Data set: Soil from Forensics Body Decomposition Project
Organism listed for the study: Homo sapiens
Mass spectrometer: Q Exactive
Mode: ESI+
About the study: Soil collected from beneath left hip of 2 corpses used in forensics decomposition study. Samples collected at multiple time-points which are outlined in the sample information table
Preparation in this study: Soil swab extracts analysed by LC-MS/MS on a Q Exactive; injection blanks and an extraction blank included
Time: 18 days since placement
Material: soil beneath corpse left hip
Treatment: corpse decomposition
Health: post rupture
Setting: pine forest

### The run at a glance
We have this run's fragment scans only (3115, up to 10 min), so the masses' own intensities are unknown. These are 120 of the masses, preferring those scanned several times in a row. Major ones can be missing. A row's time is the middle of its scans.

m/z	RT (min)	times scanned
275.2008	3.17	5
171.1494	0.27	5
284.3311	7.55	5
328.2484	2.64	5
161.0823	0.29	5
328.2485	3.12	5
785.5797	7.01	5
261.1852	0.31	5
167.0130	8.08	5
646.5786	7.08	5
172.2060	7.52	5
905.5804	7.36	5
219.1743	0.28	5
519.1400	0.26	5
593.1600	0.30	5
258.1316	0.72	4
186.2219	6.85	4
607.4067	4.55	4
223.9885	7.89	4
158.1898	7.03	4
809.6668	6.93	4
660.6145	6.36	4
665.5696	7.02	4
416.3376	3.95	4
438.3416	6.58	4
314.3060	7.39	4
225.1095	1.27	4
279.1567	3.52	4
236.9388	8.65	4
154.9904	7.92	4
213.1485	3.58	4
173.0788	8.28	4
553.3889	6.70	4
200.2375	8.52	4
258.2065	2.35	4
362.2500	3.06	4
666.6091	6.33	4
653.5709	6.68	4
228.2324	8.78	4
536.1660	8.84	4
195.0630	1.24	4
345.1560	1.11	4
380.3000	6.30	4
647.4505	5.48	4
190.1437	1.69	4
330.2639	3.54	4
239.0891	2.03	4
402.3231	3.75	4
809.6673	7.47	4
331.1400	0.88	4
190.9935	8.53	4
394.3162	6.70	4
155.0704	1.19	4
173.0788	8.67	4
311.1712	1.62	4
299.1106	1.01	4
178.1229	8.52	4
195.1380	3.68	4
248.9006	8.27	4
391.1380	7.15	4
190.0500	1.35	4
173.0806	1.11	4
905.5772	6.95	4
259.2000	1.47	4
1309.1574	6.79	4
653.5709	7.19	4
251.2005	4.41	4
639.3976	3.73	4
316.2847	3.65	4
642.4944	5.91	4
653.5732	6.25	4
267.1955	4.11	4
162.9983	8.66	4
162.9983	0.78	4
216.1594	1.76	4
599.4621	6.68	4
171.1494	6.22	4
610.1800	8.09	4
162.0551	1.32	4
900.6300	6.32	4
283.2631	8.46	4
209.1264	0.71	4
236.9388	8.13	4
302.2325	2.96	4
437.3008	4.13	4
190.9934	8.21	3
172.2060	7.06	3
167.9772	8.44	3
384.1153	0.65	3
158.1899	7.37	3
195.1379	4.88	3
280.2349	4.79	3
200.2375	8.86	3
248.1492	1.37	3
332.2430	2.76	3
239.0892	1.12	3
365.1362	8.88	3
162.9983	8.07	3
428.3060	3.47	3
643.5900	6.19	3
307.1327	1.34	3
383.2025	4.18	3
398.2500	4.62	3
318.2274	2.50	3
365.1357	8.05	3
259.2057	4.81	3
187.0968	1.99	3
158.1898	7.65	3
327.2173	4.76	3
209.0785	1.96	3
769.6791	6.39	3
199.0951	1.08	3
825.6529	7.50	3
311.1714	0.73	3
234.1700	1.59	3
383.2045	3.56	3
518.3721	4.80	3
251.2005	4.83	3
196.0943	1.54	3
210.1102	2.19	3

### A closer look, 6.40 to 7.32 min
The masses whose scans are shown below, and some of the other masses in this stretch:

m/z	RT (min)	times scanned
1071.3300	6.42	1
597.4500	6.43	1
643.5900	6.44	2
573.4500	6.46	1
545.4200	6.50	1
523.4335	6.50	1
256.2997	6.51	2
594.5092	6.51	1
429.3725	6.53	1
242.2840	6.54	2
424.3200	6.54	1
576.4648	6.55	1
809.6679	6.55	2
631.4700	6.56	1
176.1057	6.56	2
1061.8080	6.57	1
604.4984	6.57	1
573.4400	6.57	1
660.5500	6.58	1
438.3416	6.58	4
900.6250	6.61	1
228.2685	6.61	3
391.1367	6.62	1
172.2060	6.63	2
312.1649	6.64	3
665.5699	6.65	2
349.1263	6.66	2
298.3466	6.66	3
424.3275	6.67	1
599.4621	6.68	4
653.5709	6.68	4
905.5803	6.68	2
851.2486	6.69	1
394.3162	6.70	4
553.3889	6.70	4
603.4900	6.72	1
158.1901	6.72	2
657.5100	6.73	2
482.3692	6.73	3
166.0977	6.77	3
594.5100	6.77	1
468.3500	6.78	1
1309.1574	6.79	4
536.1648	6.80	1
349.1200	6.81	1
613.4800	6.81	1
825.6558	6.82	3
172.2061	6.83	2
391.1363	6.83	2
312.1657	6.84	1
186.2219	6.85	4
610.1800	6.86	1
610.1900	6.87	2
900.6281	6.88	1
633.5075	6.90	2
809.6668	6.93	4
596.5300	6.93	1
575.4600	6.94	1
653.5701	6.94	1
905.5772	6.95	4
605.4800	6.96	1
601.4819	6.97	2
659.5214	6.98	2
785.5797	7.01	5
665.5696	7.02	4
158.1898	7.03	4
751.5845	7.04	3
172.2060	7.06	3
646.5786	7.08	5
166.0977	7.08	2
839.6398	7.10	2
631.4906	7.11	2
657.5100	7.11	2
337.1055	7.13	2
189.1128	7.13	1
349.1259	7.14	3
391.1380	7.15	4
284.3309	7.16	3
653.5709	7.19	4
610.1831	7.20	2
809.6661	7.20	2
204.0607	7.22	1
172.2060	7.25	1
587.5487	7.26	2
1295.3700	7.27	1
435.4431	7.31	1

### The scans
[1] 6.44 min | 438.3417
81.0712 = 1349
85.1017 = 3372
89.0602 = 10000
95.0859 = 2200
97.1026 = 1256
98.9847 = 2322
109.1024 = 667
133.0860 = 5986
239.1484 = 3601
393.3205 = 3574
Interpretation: Best ion formula, uncertain: C22H48NO7+. The call may need more than this one scan.
Candidates for C22H44O7 [M+NH4]+, with the chance of each:
  CCCCCCCCCCCC(=O)OCCOCCOCCOCCOCCO 21%
  something else 79%

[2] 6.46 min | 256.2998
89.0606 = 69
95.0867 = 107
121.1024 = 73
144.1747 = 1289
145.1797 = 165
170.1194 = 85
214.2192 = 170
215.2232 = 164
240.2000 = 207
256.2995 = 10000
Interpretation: Best ion formula, uncertain: C17H38N+.

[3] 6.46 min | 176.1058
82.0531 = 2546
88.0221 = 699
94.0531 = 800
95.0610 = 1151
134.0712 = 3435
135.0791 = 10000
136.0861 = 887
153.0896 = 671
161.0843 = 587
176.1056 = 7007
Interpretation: Low-mass fragments fit 134.0712 C7H8N3+.

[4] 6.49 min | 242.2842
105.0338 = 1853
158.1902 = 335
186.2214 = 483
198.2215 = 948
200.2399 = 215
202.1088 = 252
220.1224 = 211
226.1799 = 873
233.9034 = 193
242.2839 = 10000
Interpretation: The ion is C16H36N+. A better scan would help confirm this.

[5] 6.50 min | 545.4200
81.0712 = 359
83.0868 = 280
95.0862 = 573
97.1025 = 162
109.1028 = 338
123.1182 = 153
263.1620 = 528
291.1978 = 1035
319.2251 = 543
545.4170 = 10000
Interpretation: Best ion formula, uncertain: C32H58NaO5+. Another ion of the same compound would help confirm this.

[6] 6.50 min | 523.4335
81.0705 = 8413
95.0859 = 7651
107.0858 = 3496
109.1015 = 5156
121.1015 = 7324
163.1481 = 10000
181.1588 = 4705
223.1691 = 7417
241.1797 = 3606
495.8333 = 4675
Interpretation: Ion C32H59O5+, likely [M+H]+ of C32H58O5; structure open.

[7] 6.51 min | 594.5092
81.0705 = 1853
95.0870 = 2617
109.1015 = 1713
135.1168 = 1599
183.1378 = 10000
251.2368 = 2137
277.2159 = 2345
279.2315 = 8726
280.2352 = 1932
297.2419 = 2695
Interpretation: Assigned product ions: 297.2419 C18H33O3+, 279.2315 C18H31O2+, 277.2159 C18H29O2+, 183.1378 C11H19O2+. Ion C36H68NO5+, likely [M+NH4]+ of C36H64O5; structure open.

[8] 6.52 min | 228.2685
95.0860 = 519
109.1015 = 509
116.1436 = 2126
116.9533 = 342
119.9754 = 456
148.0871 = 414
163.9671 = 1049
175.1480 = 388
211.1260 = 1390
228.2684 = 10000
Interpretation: Best ion formula, uncertain: C15H34N+.

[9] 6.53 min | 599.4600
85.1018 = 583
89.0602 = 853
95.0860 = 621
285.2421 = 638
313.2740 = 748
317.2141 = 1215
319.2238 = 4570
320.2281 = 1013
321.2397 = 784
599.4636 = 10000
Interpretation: Low-mass fragments fit 95.0860 C7H11+, 89.0602 C4H9O2+, 85.1018 C6H13+.

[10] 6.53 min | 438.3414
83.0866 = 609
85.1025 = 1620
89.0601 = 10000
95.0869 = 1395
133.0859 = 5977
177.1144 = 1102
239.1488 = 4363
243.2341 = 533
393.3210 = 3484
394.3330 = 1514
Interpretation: Tentative formulas, best first: C22H48NO7+ 0.28. Neutral losses: CH3NO to 393.3210. Low-mass fragments fit 89.0601 C4H9O2+.

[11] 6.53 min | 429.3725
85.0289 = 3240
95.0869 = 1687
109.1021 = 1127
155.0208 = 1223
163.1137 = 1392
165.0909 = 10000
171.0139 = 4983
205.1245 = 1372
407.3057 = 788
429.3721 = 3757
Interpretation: Assigned ions: 165.0909 C10H13O2+, 109.1021 C8H13+, 85.0289 C4H5O2+. The ion is C29H49O2+.

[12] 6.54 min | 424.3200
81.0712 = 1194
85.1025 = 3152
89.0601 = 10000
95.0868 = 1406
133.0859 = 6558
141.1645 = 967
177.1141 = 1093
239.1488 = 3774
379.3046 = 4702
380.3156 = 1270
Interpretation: Low-mass fragments fit 141.1645 C10H21+, 89.0601 C4H9O2+.

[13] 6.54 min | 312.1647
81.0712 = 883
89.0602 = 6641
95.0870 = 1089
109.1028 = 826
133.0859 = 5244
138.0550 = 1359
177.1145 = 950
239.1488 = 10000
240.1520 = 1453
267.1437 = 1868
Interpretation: Tentative formulas, best first: C12H26NO8+ 0.51. Top candidate: [M+NH4]+ of C12H22O8. Assuming C12H26NO8+: peaks explained: 267.1437 C11H23O7+, 239.1488 C10H23O6+, 89.0602 C4H9O2+. Neutral losses: CH3NO to 267.1437.

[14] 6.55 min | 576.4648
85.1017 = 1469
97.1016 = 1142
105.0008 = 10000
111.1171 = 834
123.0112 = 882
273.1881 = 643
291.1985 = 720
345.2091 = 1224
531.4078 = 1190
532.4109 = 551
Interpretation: Assigned product ions: 531.4078 C30H59O5S+, 105.0008 C3H5O2S+, 85.1017 C6H13+. Ion C32H66NO5S+, likely [M+NH4]+ of C32H62O5S; structure open. Class: Carboxylic acids and derivatives.

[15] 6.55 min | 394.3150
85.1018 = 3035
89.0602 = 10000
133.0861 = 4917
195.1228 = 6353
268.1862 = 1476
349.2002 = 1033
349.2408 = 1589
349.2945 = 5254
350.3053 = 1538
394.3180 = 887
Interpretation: Tentative formulas, best first: C20H44NO6+ 0.35. Neutral losses: CH3NO to 349.2945. Low-mass fragments fit 89.0602 C4H9O2+, 85.1018 C6H13+.

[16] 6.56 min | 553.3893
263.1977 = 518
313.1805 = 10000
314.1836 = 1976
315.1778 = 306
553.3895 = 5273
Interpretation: Fragments: 313.1805 C15H30NaO3S+, 263.1977 C15H28NaO2+. Ion C30H58NaO5S+, likely [M+Na]+ of C30H58O5S; structure open.
Candidates for C30H58O5S [M+Na]+, with the chance of each:
  Didodecyl 3,3'-sulphinylbispropionate, CCCCCCCCCCCCOC(=O)CC[S+]([O-])CCC(=O)OCCCCCCCCCCCC 37%
  something else 63%

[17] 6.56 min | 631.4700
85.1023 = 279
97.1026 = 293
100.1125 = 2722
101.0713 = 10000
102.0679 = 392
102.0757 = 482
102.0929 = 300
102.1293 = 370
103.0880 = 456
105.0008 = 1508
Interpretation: Low-mass fragments fit 101.0713 C4H9N2O+, 100.1125 C6H14N+.

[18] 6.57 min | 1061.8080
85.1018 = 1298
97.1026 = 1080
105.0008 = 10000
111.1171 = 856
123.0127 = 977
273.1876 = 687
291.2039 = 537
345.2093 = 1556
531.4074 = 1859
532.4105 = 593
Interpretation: Peaks explained: 345.2093 C18H33O4S+, 105.0008 C3H5O2S+, 85.1018 C6H13+. Best ion formula, uncertain: C60H117O10S2+.

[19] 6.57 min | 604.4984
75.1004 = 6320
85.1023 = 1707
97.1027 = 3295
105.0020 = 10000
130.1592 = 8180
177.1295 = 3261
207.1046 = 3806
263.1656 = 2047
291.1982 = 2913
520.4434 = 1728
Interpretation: Low-mass fragments fit 130.1592 C8H20N+.

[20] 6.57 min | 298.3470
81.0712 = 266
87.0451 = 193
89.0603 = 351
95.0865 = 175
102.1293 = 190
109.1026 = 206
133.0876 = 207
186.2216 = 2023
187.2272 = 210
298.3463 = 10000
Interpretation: Best ion formula, uncertain: C20H44N+.

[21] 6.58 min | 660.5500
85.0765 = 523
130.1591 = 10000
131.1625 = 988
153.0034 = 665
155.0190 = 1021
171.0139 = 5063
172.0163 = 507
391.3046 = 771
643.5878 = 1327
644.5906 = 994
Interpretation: Low-mass fragments fit 130.1591 C8H20N+, 85.0765 C4H9N2+.

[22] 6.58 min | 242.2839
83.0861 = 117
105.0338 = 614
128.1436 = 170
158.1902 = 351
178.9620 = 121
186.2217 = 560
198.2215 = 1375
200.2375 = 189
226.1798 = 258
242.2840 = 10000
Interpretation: Assigned ions: 198.2215 C13H28N+, 186.2217 C12H28N+, 158.1902 C10H24N+. The ion is C16H36N+. Class: Organonitrogen compounds.

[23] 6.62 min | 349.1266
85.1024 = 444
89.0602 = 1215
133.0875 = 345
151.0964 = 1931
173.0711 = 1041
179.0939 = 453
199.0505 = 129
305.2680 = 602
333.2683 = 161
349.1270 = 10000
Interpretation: Low-mass fragments fit 89.0602 C4H9O2+.

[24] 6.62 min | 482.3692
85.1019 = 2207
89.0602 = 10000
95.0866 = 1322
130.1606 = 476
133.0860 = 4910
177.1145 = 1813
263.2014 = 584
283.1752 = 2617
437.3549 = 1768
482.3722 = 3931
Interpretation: Fragments: 283.1752 C12H27O7+, 89.0602 C4H9O2+. Ion C24H52NO8+, likely [M+NH4]+ of C24H48O8; structure open. Class: Carboxylic acids and derivatives.

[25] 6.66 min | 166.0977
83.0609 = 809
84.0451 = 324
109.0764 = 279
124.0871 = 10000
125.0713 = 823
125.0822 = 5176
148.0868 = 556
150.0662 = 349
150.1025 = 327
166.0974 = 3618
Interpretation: Peaks explained: 125.0713 C6H9N2O+, 124.0871 C6H10N3+, 83.0609 C4H7N2+. Ion C8H12N3O+, likely [M+H]+ of C8H11N3O; structure open.
Candidates for C8H11N3O [M+H]+, with the chance of each:
  N-(2,5-dimethylpyrimidin-4-yl)acetamide, CC(=O)Nc1nc(C)ncc1C (in silico) 9%
  CC(=O)Nc1cnc(C)nc1C (in silico) 4%
  CC(=O)Nc1nc(C)cnc1C (in silico) 4%
  something else 83%

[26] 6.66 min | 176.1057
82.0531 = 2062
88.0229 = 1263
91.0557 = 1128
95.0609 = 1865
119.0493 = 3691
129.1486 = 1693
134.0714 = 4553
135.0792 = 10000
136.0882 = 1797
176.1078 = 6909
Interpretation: Low-mass fragments fit 134.0714 C7H8N3+.

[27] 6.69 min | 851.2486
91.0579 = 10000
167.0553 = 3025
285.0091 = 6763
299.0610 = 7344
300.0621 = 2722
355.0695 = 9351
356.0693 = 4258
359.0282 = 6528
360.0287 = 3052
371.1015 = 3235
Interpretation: Likely siloxane background ion.

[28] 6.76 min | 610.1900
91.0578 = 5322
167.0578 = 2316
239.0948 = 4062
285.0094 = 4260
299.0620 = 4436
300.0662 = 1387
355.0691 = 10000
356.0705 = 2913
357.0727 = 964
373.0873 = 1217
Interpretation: Likely siloxane background ion.

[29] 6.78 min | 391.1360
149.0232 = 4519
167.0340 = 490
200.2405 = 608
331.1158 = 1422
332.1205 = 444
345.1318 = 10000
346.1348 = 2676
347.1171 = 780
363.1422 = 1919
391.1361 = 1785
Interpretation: Neutral losses: CO to 363.1422, CH2O2 to 345.1318, C2H4O2 to 331.1158.

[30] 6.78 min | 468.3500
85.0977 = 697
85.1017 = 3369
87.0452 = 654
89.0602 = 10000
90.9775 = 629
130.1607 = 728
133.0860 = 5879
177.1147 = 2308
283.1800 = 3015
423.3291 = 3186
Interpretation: Neutral losses: CH3NO to 423.3291. Low-mass fragments fit 89.0602 C4H9O2+, 85.1017 C6H13+.

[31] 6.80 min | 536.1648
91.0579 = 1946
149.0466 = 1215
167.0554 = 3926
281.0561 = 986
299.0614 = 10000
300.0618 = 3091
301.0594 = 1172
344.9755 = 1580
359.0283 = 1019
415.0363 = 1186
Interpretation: Likely siloxane background ion.

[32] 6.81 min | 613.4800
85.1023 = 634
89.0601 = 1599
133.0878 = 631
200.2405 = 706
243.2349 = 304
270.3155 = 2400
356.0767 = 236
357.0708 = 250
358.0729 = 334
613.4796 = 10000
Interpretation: Low-mass fragments fit 89.0601 C4H9O2+.

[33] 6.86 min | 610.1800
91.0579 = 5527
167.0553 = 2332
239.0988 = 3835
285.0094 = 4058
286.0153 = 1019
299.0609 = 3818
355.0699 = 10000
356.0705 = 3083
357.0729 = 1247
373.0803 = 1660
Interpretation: Likely siloxane background ion.

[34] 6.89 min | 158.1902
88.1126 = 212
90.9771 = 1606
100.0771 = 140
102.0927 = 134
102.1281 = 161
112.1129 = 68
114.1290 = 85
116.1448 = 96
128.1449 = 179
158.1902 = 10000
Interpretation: Best ion formula, uncertain: C10H24N+. The call may need more than this one scan.

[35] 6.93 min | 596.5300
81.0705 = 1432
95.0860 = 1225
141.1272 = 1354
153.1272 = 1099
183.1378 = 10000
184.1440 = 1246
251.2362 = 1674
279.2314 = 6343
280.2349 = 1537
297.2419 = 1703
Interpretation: Low-mass fragments fit 95.0860 C7H11+, 81.0705 C6H9+.

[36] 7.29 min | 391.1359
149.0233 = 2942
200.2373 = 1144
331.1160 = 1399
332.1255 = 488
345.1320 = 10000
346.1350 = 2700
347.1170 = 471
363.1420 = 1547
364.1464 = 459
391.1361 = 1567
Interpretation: Neutral losses: CO to 363.1420, CH2O2 to 345.1320, C2H4O2 to 331.1160.

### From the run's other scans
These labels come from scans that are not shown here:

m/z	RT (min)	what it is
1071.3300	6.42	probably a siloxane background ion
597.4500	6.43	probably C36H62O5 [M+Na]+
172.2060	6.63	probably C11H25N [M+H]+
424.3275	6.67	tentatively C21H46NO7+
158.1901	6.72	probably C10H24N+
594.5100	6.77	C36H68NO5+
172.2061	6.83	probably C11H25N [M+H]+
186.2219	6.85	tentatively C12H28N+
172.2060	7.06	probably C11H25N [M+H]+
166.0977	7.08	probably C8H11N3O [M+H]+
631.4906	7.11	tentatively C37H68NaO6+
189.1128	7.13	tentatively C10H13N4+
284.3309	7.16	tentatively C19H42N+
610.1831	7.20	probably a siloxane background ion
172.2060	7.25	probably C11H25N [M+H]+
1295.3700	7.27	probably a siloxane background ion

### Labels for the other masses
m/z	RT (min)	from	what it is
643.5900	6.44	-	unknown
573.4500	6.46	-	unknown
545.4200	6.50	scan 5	tentatively C32H58NaO5+
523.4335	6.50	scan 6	probably C32H58O5 [M+H]+
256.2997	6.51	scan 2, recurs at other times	tentatively C17H38N+ (perhaps background, or a peak's tail)
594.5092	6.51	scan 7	probably C36H64O5 [M+NH4]+
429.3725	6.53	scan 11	C29H49O2+
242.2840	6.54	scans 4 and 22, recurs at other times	probably C16H36N+ (perhaps background, or a peak's tail)
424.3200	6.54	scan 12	unknown
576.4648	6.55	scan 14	probably C32H62O5S [M+NH4]+
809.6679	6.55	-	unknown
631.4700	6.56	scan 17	unknown
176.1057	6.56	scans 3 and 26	unknown
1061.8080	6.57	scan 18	tentatively C60H117O10S2+
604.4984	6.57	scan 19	unknown
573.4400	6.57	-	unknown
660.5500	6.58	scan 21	unknown
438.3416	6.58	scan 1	tentatively C22H48NO7+
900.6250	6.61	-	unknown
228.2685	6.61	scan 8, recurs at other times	tentatively C15H34N+ (perhaps background, or a peak's tail)
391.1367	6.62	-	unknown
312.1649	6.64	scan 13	unknown
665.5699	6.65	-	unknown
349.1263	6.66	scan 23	unknown
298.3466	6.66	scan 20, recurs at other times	tentatively C20H44N+ (perhaps background, or a peak's tail)
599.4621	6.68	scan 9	unknown
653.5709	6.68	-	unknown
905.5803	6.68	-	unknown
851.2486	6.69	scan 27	probably a siloxane background ion
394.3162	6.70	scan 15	unknown
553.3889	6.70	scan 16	probably C30H58O5S [M+Na]+
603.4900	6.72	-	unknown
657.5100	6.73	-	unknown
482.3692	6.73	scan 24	probably C24H48O8 [M+NH4]+
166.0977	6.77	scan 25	probably C8H11N3O [M+H]+
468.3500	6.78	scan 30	unknown
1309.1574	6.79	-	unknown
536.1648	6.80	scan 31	probably a siloxane background ion
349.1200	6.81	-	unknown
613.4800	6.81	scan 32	unknown
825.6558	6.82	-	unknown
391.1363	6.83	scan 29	unknown
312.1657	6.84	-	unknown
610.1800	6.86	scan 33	probably a siloxane background ion
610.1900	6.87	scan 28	probably a siloxane background ion
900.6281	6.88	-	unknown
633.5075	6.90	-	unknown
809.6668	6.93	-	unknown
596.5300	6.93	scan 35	unknown
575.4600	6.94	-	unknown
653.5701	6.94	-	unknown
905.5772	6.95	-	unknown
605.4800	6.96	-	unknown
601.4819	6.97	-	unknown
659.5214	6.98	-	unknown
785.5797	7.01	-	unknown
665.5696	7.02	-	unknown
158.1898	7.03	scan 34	tentatively C10H24N+
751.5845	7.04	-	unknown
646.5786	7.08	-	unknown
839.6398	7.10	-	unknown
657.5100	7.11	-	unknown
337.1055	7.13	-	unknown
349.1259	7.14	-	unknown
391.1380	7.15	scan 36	unknown
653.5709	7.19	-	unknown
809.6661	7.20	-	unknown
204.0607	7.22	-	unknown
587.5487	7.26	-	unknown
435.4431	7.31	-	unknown